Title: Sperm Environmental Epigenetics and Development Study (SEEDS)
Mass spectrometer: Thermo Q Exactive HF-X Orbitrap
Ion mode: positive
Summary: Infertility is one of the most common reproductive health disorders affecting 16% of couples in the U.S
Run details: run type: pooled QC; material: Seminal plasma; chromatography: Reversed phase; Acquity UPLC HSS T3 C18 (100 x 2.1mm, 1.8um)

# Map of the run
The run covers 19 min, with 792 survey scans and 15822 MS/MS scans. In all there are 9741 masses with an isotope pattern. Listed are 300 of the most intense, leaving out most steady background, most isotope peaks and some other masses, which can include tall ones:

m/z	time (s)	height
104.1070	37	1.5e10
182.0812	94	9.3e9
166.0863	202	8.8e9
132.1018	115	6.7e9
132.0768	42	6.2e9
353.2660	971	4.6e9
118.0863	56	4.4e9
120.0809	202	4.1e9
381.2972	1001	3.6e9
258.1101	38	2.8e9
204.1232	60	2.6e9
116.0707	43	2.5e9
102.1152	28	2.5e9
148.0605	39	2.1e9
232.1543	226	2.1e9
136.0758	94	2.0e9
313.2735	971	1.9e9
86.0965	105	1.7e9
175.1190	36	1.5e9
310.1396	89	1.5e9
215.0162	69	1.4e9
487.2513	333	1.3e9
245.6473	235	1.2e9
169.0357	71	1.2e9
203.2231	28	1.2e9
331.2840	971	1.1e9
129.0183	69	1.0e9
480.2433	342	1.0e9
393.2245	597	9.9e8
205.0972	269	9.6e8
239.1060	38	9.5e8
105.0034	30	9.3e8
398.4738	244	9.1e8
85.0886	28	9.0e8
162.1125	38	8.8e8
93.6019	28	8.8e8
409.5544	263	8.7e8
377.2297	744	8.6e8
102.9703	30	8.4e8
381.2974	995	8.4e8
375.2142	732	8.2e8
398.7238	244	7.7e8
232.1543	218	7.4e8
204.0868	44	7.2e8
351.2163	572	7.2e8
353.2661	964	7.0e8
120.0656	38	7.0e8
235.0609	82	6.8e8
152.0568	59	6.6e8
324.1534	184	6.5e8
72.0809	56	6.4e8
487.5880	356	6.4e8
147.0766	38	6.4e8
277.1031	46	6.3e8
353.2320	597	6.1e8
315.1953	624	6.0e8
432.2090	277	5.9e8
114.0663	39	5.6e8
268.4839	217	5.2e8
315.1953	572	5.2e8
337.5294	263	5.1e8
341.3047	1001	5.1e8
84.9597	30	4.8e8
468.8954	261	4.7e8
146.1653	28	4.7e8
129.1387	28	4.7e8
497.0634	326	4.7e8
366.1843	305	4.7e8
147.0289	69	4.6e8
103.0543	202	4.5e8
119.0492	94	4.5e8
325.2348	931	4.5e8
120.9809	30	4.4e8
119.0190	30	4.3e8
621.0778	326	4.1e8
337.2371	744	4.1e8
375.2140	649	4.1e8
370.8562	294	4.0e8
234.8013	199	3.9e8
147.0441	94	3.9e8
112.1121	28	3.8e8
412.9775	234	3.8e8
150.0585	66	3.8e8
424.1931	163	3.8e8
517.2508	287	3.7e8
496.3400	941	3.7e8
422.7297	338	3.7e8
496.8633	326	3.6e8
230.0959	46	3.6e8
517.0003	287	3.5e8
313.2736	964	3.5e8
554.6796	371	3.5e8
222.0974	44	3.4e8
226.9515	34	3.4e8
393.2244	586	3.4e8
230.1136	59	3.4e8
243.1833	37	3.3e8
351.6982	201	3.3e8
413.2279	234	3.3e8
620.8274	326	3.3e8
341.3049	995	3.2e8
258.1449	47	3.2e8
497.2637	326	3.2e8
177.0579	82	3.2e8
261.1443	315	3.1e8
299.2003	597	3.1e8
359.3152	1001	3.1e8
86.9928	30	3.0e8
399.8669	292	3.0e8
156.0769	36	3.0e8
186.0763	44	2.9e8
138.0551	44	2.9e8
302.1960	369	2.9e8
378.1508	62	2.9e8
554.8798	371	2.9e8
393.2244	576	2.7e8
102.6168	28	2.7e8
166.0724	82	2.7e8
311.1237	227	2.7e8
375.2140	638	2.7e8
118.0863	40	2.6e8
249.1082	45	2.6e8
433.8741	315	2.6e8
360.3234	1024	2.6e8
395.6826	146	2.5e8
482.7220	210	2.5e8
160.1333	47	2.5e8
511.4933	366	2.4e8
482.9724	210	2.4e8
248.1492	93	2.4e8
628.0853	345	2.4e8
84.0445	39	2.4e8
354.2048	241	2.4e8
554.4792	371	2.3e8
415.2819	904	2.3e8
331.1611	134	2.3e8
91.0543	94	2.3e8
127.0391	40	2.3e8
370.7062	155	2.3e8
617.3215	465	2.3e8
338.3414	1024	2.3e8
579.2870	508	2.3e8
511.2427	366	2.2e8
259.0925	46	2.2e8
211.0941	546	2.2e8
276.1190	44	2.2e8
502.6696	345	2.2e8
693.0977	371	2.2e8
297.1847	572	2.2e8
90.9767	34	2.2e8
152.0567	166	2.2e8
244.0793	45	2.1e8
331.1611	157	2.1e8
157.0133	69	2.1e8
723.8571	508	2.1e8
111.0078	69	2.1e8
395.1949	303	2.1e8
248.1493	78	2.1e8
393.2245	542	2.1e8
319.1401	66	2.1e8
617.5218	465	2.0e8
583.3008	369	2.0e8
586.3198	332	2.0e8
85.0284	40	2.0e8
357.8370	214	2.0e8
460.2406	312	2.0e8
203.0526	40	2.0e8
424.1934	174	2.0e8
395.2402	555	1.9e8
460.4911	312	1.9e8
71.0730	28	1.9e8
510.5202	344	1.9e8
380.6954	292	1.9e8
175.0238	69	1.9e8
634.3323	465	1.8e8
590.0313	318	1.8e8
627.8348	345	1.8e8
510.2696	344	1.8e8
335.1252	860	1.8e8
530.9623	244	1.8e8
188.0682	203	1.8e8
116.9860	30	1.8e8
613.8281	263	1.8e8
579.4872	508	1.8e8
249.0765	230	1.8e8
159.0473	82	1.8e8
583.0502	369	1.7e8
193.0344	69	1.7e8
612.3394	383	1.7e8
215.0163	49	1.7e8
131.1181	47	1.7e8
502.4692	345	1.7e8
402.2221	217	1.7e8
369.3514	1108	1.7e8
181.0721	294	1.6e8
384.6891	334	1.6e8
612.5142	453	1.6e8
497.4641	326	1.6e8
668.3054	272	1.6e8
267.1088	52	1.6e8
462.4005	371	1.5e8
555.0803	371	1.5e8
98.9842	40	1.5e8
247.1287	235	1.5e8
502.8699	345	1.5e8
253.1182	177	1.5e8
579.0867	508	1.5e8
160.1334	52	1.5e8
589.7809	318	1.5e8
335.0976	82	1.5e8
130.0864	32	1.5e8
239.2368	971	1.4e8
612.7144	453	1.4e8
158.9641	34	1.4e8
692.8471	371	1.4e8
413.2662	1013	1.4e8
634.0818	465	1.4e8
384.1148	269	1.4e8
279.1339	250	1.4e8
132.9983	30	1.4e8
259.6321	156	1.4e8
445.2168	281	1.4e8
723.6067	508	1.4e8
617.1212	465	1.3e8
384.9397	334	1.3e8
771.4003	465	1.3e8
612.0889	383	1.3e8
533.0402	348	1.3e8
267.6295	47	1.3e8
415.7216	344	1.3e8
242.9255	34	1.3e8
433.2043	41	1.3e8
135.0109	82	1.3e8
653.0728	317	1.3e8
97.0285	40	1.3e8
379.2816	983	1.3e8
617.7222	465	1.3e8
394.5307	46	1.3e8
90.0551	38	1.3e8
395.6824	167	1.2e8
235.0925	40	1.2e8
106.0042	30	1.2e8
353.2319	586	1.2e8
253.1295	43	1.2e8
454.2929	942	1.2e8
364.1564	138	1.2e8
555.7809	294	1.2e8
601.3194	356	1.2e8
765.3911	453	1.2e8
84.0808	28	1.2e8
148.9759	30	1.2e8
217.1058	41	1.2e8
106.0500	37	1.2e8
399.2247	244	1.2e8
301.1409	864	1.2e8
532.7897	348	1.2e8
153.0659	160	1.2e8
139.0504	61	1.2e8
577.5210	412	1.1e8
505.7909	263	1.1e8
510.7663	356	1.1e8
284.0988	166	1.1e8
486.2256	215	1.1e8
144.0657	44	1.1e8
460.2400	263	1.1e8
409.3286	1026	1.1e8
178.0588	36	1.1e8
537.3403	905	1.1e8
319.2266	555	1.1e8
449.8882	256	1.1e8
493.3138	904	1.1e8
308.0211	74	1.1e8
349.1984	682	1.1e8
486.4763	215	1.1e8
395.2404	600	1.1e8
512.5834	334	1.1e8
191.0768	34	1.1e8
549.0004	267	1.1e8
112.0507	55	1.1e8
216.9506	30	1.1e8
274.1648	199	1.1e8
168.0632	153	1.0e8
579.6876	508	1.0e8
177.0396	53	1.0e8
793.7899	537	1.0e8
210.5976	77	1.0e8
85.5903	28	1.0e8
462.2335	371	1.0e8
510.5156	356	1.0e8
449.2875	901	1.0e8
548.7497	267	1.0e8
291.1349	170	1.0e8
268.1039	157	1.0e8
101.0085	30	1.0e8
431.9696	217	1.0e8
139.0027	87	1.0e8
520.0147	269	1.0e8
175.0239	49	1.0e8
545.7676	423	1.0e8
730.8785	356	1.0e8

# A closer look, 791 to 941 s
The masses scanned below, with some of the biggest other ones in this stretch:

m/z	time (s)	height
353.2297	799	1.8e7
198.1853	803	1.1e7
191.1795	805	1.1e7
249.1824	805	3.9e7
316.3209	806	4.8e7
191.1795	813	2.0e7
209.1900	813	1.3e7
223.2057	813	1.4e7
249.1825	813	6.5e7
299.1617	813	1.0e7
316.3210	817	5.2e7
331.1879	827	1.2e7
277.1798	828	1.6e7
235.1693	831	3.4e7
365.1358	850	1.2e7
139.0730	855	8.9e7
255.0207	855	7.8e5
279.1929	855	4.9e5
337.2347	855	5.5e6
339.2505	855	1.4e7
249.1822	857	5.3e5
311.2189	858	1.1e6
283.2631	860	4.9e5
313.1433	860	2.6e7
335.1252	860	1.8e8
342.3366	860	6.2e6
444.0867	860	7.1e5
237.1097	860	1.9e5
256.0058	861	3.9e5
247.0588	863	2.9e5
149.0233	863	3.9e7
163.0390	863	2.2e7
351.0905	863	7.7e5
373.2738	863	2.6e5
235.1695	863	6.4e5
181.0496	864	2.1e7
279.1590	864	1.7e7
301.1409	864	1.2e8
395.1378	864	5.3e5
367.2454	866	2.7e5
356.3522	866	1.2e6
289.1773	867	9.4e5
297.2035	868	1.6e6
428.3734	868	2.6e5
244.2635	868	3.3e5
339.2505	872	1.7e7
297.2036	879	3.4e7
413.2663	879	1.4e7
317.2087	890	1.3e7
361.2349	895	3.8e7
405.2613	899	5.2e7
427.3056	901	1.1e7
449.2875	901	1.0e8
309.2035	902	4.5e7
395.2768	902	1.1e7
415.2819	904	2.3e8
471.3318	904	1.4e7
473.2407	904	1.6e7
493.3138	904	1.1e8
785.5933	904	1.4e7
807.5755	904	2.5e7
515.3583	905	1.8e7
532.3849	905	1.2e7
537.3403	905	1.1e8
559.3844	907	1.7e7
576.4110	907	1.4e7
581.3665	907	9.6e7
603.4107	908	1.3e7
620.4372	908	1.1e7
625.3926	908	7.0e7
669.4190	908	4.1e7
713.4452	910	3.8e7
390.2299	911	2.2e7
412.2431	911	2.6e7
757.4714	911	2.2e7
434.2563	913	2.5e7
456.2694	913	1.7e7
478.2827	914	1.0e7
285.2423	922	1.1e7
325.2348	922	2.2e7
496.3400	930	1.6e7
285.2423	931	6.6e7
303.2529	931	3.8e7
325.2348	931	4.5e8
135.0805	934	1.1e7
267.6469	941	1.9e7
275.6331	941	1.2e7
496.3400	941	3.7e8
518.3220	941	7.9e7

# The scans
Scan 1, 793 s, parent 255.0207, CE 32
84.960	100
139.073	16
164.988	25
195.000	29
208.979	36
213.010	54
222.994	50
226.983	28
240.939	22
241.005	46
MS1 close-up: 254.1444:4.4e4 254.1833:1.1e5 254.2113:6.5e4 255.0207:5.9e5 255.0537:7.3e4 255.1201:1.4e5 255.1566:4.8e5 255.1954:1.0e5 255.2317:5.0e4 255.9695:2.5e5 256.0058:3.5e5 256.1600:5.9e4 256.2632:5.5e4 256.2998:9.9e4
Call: Probably not a sample metabolite as such: calcium adduct ion, CaC6H15O6S+. (p = 0.57) The spectrum may be mixed.

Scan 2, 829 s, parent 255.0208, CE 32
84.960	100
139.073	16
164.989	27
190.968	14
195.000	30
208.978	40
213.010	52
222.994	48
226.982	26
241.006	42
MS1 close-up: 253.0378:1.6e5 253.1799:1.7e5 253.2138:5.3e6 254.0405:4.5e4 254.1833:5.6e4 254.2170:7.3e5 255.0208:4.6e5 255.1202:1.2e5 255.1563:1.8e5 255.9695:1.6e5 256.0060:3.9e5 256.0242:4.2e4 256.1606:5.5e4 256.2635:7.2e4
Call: Probably not a sample metabolite as such: calcium adduct ion, CaC6H15O6S+. (p = 0.57)

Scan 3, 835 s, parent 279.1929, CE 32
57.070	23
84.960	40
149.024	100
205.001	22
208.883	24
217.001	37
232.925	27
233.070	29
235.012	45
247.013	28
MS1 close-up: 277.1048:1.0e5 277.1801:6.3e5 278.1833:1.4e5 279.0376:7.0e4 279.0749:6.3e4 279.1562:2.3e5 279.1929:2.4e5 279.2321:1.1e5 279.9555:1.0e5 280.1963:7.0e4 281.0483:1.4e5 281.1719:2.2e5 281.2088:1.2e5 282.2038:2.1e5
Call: By mass alone: 57.070 C4H9+. The spectrum may be mixed.

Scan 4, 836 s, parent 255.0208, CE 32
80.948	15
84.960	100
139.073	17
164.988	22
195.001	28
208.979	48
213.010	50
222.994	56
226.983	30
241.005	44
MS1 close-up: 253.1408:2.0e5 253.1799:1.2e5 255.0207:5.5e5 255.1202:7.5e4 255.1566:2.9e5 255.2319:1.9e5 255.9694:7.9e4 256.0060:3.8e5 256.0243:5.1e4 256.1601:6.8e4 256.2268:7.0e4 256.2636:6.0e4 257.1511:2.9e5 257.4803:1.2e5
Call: Probably not a sample metabolite as such: calcium adduct ion, CaC6H15O6S+. (p = 0.57) The spectrum may be mixed.

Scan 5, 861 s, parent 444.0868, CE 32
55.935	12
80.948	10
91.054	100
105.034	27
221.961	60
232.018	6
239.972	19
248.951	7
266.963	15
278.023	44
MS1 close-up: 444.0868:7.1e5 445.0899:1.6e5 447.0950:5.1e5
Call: Tentative formulas, best first: C20H20N3O5P2+ 0.16. By mass alone: 91.054 C7H7+. Possible markers: 91.054 (benzyl or tropylium).

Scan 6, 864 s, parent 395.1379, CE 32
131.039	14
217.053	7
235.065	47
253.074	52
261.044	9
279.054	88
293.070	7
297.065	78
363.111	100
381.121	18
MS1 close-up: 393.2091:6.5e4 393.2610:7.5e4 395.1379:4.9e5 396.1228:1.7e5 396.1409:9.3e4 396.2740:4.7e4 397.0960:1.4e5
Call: Tentative formulas, best first: C17H23N4O5S+ 0.21. Neutral losses: CH4O to 363.111.

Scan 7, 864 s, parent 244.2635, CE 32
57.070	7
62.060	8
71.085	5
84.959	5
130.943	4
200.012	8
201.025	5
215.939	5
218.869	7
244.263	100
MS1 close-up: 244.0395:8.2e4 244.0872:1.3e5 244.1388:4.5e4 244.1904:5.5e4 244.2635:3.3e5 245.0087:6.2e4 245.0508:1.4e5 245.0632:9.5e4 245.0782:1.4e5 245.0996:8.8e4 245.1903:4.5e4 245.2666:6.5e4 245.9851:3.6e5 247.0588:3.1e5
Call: Likely formula C15H33NO ([M+H]+, ion C15H34NO+). The spectrum may be mixed.

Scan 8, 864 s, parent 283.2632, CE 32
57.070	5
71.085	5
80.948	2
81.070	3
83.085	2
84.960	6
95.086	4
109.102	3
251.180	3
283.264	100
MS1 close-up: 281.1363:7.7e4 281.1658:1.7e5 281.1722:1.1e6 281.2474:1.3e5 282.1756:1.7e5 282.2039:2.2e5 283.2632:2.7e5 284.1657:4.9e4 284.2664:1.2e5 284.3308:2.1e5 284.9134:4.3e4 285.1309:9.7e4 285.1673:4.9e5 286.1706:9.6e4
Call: By mass alone: 109.102 C8H13+, 95.086 C7H11+, 83.085 C6H11+, 81.070 C6H9+, 71.085 C5H11+, 57.070 C4H9+.

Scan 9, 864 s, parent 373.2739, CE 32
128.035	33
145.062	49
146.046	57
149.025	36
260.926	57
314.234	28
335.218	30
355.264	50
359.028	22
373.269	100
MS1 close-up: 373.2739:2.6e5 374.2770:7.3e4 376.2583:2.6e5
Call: Neutral losses: H2O to 355.264. By mass alone: 128.035 C5H6NO3+.

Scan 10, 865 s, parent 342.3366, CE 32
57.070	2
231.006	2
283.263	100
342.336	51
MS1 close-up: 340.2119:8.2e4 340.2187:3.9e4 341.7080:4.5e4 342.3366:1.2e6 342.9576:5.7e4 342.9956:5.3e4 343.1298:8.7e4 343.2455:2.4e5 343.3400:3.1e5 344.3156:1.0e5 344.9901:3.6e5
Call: [M]+ of C21H44NO2; a weak lead is hexadecanoylcholine, CCCCCCCCCCCCCCCC(=O)OCC[N+](C)(C)C or something close to it. (p = 0.52).
Peaks:
  283.263 C18H35O2+ loss of C3H9N
  342.336 precursor
Ranked candidates for C21H44NO2 [M]+:
  hexadecanoylcholine, CCCCCCCCCCCCCCCC(=O)OCC[N+](C)(C)C: 41%
  none of these: 59%

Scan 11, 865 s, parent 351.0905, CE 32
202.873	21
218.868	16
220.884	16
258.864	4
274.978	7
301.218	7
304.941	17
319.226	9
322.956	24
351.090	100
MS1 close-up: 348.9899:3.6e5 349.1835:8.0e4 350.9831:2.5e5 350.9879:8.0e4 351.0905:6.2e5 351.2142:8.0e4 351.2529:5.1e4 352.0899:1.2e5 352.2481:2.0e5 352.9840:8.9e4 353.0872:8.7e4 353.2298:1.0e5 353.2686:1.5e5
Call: Not annotated.

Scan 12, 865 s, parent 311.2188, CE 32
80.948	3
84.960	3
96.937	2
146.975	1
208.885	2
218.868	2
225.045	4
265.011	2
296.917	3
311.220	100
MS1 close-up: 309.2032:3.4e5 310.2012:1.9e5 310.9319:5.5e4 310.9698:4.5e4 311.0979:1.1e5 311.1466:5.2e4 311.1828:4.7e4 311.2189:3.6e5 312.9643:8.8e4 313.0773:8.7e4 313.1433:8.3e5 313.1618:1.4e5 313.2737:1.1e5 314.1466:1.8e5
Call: Ion formula probably C16H32NaO4+. A better scan would help confirm this.

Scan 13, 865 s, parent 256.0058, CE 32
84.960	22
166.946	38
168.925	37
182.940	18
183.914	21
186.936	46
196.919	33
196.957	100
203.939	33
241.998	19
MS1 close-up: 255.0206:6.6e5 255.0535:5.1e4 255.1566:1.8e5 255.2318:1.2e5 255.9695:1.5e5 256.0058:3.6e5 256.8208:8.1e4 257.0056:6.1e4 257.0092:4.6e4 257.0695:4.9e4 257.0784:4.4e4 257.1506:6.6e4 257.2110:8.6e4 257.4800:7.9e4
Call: Reads as inorganic or metal-containing ion. (p = 0.80)

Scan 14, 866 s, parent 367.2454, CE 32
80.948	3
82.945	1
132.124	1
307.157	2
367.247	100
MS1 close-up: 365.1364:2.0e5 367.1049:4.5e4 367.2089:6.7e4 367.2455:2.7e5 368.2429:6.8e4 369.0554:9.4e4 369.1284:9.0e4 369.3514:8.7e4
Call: Ion formula probably C19H36NaO5+. Another ion of the same compound would help confirm this.

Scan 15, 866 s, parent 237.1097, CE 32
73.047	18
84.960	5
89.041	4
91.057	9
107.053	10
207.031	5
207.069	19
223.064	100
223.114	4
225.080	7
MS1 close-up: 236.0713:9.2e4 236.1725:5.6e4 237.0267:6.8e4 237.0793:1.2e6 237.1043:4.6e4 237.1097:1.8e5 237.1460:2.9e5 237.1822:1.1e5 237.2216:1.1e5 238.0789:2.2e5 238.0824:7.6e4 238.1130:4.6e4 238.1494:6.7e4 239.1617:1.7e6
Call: Reads as siloxane background ion. (p = 0.95) The spectrum may be mixed.

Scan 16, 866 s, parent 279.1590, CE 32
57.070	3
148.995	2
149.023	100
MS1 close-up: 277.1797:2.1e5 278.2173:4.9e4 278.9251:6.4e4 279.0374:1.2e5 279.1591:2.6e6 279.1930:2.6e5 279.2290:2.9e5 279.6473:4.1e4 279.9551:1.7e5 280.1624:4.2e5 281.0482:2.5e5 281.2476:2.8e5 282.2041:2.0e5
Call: [M+H]+ of C16H22O4; a weak lead is Dibutyl phthalate, CCCCOC(=O)c1ccccc1C(=O)OCCCC or something close to it. (p = 0.67).
Peaks:
  149.023 C8H5O3+

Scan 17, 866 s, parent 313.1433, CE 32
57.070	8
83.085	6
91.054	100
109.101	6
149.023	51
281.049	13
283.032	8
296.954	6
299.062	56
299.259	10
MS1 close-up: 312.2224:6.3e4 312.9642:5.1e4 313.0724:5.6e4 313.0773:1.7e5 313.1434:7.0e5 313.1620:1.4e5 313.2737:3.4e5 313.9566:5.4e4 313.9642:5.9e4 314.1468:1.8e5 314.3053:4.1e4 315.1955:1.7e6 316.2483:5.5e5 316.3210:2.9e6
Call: By mass alone: 109.101 C8H13+, 91.054 C7H7+, 83.085 C6H11+, 57.070 C4H9+. Possible markers: 91.054 (benzyl or tropylium). The spectrum may be mixed.

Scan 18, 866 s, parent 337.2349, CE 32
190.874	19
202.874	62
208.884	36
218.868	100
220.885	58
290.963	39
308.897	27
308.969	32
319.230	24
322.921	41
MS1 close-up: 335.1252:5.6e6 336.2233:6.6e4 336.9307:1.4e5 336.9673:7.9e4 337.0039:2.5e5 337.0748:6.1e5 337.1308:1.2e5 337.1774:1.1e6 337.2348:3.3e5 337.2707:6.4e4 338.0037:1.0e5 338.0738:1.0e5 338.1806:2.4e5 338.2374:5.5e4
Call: Ion formula C18H34NaO4+; adduct and structure open. Another ion of the same compound would help confirm this. The spectrum may be mixed.

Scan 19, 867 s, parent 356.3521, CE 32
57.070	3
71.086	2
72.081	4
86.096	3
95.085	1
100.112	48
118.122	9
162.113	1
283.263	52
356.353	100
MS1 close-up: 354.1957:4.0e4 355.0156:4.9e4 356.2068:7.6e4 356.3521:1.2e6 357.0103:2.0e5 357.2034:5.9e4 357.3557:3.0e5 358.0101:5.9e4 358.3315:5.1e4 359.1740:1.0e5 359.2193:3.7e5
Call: Likely 2-(diethylamino)ethyl hexadecanoate, CCCCCCCCCCCCCCCC(=O)OCCN(CC)CC or a close isomer (C22H45NO2, [M+H]+). (p = 0.74).
Peaks:
  57.070 C4H9+
  72.081 C4H10N+
  86.096 C5H12N+
  100.112 C6H14N+
  118.122 C6H16NO+
  283.263 C18H35O2+ loss of C4H11N
  356.353 precursor

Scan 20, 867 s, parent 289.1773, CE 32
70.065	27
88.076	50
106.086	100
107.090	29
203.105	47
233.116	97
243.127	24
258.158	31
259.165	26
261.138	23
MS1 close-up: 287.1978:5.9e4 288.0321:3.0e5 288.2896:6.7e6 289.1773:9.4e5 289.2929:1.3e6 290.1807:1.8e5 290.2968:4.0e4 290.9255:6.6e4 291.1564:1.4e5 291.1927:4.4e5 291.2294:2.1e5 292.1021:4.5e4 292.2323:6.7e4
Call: Neutral losses: C4H8 to 233.116. By mass alone: 106.086 C4H12NO2+, 88.076 C4H10NO+, 70.065 C4H8N+. Possible markers: 70.065 (proline immonium). The spectrum may be mixed.

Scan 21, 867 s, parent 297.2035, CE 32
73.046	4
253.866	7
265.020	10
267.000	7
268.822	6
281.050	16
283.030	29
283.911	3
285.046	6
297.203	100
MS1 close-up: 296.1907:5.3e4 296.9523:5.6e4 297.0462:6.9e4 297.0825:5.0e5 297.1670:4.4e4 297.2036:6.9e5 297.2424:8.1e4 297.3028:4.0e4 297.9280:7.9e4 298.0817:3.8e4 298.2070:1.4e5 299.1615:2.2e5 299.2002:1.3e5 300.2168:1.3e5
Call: Reads as siloxane background ion. A better scan would help confirm this. (p = 0.93) The spectrum may be mixed.

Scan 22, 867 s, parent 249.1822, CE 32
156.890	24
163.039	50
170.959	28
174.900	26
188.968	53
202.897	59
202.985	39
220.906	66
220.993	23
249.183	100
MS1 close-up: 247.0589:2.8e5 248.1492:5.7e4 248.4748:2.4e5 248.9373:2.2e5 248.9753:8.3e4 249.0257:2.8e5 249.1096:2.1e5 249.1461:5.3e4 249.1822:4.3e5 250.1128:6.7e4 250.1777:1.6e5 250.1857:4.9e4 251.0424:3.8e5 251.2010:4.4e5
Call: Reads as inorganic or metal-containing ion. (p = 0.80) The spectrum may be mixed.

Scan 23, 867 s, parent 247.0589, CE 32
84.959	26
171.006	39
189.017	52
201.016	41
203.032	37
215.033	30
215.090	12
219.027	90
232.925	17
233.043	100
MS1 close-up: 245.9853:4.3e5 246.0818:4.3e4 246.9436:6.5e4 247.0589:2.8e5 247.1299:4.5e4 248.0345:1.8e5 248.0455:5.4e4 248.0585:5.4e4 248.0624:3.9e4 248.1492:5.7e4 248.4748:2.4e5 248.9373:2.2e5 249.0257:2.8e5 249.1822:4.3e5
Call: Tentative formulas, best first: C7H12N4O4P+ 0.18. Neutral losses: C2H4 to 219.027, CH4O to 215.033.

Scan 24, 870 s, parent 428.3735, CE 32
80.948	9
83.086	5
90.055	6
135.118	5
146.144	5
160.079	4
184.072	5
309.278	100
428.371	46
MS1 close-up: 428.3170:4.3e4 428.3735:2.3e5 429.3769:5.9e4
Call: [M]+ of C25H50NO4; a weak lead is CCCCCCCCC=CCCCCCCCC(=O)OCC[N+](C)(CCO)CCO or something close to it. (p = 0.55).
Peaks:
  83.086 C6H11+
  90.055 C3H8NO2+
  135.118 C10H15+
  309.278 C20H37O2+
  428.371 precursor

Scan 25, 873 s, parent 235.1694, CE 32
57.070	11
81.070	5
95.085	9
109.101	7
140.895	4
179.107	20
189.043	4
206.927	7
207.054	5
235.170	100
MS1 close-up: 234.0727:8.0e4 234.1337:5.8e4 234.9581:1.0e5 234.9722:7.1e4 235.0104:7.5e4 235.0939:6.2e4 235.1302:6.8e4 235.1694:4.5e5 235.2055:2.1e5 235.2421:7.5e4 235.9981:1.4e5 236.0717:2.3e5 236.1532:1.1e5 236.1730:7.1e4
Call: Ion formula C15H23O2+; adduct and structure open. (p = 0.99).
Peaks:
  57.070 C4H9+
  81.070 C6H9+
  95.085 C7H11+
  109.101 C8H13+
  179.107 C11H15O2+ loss of C4H8
  235.170 precursor

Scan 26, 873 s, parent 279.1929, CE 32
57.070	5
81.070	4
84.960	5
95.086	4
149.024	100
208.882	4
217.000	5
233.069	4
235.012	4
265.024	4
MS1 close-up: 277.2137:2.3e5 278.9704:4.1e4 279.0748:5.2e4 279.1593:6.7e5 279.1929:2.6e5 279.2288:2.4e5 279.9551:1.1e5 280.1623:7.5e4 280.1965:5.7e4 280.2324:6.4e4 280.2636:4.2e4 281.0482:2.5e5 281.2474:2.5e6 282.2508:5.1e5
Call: Ion formula C15H28NaO3+; adduct and structure open. Another ion of the same compound would help confirm this. The spectrum may be mixed.

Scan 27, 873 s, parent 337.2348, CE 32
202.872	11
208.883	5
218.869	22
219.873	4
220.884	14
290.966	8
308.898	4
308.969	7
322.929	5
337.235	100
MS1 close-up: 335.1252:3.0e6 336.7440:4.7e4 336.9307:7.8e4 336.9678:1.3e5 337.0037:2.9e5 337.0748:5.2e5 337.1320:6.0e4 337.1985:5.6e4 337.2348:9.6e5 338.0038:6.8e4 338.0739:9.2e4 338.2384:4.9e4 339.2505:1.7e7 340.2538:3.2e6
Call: Ion formula C18H34NaO4+; adduct and structure open. Another ion of the same compound would help confirm this. The spectrum may be mixed.

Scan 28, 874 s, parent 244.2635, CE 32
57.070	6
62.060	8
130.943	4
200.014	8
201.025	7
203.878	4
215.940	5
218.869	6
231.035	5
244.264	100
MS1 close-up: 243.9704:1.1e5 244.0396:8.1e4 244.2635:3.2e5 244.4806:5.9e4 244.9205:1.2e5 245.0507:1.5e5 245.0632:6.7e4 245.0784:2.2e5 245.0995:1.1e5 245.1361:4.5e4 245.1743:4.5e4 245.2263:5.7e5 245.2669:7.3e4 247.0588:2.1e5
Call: Likely formula C15H33NO ([M+H]+, ion C15H34NO+). The spectrum may be mixed.

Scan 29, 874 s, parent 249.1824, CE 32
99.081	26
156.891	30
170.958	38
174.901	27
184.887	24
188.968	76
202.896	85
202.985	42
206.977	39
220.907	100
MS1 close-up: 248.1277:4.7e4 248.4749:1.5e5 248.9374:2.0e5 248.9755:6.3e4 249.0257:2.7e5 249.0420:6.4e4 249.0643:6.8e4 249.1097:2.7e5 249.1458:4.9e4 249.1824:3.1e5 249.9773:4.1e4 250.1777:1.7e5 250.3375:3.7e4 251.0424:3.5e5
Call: Reads as inorganic or metal-containing ion. (p = 0.80) The spectrum may be mixed.

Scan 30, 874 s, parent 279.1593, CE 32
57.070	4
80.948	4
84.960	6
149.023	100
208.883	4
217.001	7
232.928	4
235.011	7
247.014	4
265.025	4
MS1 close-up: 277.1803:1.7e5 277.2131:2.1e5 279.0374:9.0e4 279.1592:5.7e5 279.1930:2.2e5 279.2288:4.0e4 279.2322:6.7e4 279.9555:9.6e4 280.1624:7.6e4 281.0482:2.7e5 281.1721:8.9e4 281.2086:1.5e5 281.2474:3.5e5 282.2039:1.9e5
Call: Likely formula C16H22O4 ([M+H]+, ion C16H23O4+). (p = 0.90).
Peaks:
  149.023 C8H5O3+
Ranked candidates for C16H22O4 [M+H]+:
  Dibutyl phthalate, CCCCOC(=O)c1ccccc1C(=O)OCCCC: 35%
  O=C1CCC2(CC1)OOC1(O2)C2CC3CC(C2)CC1C3: 19%
  Butyl isobutyl phthalate, CCCCOC(=O)c1ccccc1C(=O)OCC(C)C: 6%
  Diisobutyl phthalate, CC(C)COC(=O)c1ccccc1C(=O)OCC(C)C: 5%
  Octyl hydrogen phthalate, CCCCCCCCOC(=O)c1ccccc1C(=O)O: 4%
  none of these: 31%

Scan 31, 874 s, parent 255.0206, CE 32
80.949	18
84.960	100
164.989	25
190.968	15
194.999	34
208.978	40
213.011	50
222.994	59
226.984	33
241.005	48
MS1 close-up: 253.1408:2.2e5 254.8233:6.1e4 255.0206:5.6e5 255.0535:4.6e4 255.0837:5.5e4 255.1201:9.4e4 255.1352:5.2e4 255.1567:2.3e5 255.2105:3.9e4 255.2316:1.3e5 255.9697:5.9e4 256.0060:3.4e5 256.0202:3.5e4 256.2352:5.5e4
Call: Probably not a sample metabolite as such: calcium adduct ion, CaC6H15O6S+. (p = 0.57) The spectrum may be mixed.

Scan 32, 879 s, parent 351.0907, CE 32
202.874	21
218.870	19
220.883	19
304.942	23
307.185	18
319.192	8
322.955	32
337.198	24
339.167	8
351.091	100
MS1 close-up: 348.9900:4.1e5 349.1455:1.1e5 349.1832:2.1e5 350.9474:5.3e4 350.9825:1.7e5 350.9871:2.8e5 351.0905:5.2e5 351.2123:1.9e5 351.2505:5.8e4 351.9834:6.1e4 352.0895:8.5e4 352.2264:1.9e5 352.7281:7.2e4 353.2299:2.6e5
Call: Unassigned. The spectrum may be mixed.

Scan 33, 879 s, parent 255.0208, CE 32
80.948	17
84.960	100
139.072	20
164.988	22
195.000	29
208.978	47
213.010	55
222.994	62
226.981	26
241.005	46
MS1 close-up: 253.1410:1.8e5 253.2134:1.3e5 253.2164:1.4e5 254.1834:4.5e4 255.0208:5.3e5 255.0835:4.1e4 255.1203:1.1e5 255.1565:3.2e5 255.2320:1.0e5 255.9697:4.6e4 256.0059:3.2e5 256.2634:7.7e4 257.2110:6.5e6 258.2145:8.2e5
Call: Probably not a sample metabolite as such: calcium adduct ion, CaC6H15O6S+. (p = 0.57) The spectrum may be mixed.

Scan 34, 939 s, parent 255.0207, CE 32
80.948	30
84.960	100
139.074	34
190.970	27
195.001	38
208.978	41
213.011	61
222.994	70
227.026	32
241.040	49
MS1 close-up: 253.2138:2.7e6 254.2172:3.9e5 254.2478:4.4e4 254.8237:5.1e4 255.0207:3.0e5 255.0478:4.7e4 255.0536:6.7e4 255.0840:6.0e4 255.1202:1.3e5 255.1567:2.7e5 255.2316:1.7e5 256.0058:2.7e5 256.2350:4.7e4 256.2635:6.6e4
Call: Probably not a sample metabolite as such: calcium adduct ion, CaC6H15O6S+. (p = 0.57) The spectrum may be mixed.

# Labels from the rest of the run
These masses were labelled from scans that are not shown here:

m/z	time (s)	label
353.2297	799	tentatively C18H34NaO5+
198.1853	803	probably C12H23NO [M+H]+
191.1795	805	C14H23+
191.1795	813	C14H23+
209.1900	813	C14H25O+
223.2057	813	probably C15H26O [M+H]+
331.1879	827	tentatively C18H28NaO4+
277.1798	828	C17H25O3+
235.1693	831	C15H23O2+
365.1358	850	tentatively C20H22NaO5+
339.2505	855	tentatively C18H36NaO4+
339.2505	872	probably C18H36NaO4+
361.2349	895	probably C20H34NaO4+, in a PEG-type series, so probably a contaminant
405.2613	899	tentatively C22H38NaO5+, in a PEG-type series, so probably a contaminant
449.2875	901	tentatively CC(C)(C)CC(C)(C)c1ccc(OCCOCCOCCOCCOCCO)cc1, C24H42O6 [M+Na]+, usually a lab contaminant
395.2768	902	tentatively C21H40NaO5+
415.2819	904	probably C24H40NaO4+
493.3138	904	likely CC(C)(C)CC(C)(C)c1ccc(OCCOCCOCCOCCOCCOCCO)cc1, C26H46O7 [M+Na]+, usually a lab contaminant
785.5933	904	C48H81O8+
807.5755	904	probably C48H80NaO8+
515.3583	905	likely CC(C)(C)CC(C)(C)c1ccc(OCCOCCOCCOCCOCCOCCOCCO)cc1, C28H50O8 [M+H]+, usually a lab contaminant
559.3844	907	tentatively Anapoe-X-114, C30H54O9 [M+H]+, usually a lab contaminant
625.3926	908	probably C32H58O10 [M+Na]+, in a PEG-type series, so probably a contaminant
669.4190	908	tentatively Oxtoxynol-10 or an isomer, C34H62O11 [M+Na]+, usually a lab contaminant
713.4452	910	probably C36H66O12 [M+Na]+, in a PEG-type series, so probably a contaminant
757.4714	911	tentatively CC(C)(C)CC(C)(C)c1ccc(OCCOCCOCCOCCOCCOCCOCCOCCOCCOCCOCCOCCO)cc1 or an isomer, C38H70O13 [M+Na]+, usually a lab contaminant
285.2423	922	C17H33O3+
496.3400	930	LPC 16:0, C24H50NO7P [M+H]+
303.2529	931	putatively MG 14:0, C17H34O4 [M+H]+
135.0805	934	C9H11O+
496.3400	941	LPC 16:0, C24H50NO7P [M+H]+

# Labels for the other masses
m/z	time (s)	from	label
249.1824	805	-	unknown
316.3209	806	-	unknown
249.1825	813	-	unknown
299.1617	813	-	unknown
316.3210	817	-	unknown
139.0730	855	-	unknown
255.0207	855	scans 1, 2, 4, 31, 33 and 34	probably a calcium adduct ion
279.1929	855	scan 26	probably C15H28NaO3+ (the spectrum may be mixed)
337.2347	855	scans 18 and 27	probably C18H34NaO4+ (the spectrum may be mixed)
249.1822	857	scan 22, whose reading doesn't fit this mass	unknown
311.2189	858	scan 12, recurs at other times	tentatively C16H32NaO4+ (perhaps background, or a peak's tail)
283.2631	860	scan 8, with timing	probably an in-source fragment of the molecule that gives 342.3366 (tentatively hexadecanoylcholine or an isomer)
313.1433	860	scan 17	unknown
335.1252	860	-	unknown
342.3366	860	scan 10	tentatively hexadecanoylcholine or an isomer, C21H44NO2 [M]+
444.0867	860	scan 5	unknown
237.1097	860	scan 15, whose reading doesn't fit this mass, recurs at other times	unknown (perhaps background, or a peak's tail)
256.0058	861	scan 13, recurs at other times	probably an inorganic or metal-containing ion (perhaps background, or a peak's tail)
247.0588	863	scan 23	unknown
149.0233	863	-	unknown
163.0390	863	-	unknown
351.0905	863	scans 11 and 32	unknown
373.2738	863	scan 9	unknown
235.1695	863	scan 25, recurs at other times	C15H23O2+ (perhaps background, or a peak's tail)
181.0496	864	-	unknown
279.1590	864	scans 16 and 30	tentatively Dibutyl phthalate or an isomer, C16H22O4 [M+H]+, usually a lab contaminant
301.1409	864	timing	probably [M+Na]+ of the molecule that gives 279.1590 (tentatively Dibutyl phthalate or an isomer), usually a lab contaminant
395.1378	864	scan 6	unknown
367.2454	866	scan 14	tentatively C19H36NaO5+
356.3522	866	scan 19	likely 2-(diethylamino)ethyl hexadecanoate or an isomer, C22H45NO2 [M+H]+, usually a lab contaminant
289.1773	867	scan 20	unknown
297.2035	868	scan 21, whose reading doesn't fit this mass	unknown
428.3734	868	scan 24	tentatively CCCCCCCCC=CCCCCCCCC(=O)OCC[N+](C)(CCO)CCO or an isomer, C25H50NO4 [M]+, usually a lab contaminant
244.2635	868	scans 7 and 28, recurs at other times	probably C15H33NO [M+H]+ (the spectrum may be mixed) (perhaps background, or a peak's tail)
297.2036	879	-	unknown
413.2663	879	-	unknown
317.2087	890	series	probably an ethoxylated polymer, one of a series 44.026 Da apart in neutral mass
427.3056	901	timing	probably [M+H]+ of the molecule that gives 449.2875 (tentatively CC(C)(C)CC(C)(C)c1ccc(OCCOCCOCCOCCOCCO)cc1), usually a lab contaminant
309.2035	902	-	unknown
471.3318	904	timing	probably [M+H]+ of the molecule that gives 493.3138 (C26H46O7), usually a lab contaminant
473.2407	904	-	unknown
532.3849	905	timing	probably [M+NH4]+ of the molecule that gives 515.3583 (C28H50O8), usually a lab contaminant
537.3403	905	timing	probably [M+Na]+ of the molecule that gives 515.3583 (C28H50O8), usually a lab contaminant
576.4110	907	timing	probably [M+NH4]+ of the molecule that gives 559.3844 (tentatively Anapoe-X-114), usually a lab contaminant
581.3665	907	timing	probably [M+Na]+ of the molecule that gives 559.3844 (tentatively Anapoe-X-114), usually a lab contaminant
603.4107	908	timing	probably [M+H]+ of the molecule that gives 625.3926 (C32H58O10), in a PEG-type series, so probably a contaminant
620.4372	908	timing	probably [M+NH4]+ of the molecule that gives 625.3926 (C32H58O10), in a PEG-type series, so probably a contaminant
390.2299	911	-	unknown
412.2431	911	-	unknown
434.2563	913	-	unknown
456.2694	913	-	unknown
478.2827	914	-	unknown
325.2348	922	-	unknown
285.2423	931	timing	probably [M+H-H2O]+ of the molecule that gives 303.2529 (putatively MG 14:0)
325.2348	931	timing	probably [M+Na]+ of the molecule that gives 303.2529 (putatively MG 14:0)
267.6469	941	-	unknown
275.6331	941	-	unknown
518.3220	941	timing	probably [M+Na]+ of the molecule that gives 496.3400 (LPC 16:0)

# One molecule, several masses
- At 860 s, 2 masses probably come from one molecule, tentatively hexadecanoylcholine or an isomer (C21H44NO2): 342.3366 [M]+ and 283.2631 fragment.
- At 864 s, 2 masses probably come from one molecule, tentatively Dibutyl phthalate or an isomer (C16H22O4), usually a lab contaminant: 279.1590 [M+H]+ and 301.1409 [M+Na]+.
- At 901 s, 2 masses probably come from one molecule, tentatively CC(C)(C)CC(C)(C)c1ccc(OCCOCCOCCOCCOCCO)cc1 (C24H42O6), usually a lab contaminant: 449.2875 [M+Na]+ and 427.3056 [M+H]+.
- At 904 s, 2 masses probably come from one molecule, likely CC(C)(C)CC(C)(C)c1ccc(OCCOCCOCCOCCOCCOCCO)cc1 (C26H46O7), usually a lab contaminant: 493.3138 [M+Na]+ and 471.3318 [M+H]+.
- At 905 s, 3 masses probably come from one molecule, likely CC(C)(C)CC(C)(C)c1ccc(OCCOCCOCCOCCOCCOCCOCCO)cc1 (C28H50O8), usually a lab contaminant: 515.3583 [M+H]+, 537.3403 [M+Na]+ and 532.3849 [M+NH4]+.
- At 907 s, 3 masses probably come from one molecule, tentatively Anapoe-X-114 (C30H54O9), usually a lab contaminant: 559.3844 [M+H]+, 581.3665 [M+Na]+ and 576.4110 [M+NH4]+.
- At 908 s, 3 masses probably come from one molecule, C32H58O10, in a PEG-type series, so probably a contaminant: 625.3926 [M+Na]+, 603.4107 [M+H]+ and 620.4372 [M+NH4]+.
- At 931 s, 3 masses probably come from one molecule, putatively MG 14:0 (C17H34O4): 303.2529 [M+H]+, 325.2348 [M+Na]+ and 285.2423 [M+H-H2O]+.
- At 941 s, 2 masses probably come from one molecule, LPC 16:0 (C24H50NO7P): 496.3400 [M+H]+ and 518.3220 [M+Na]+.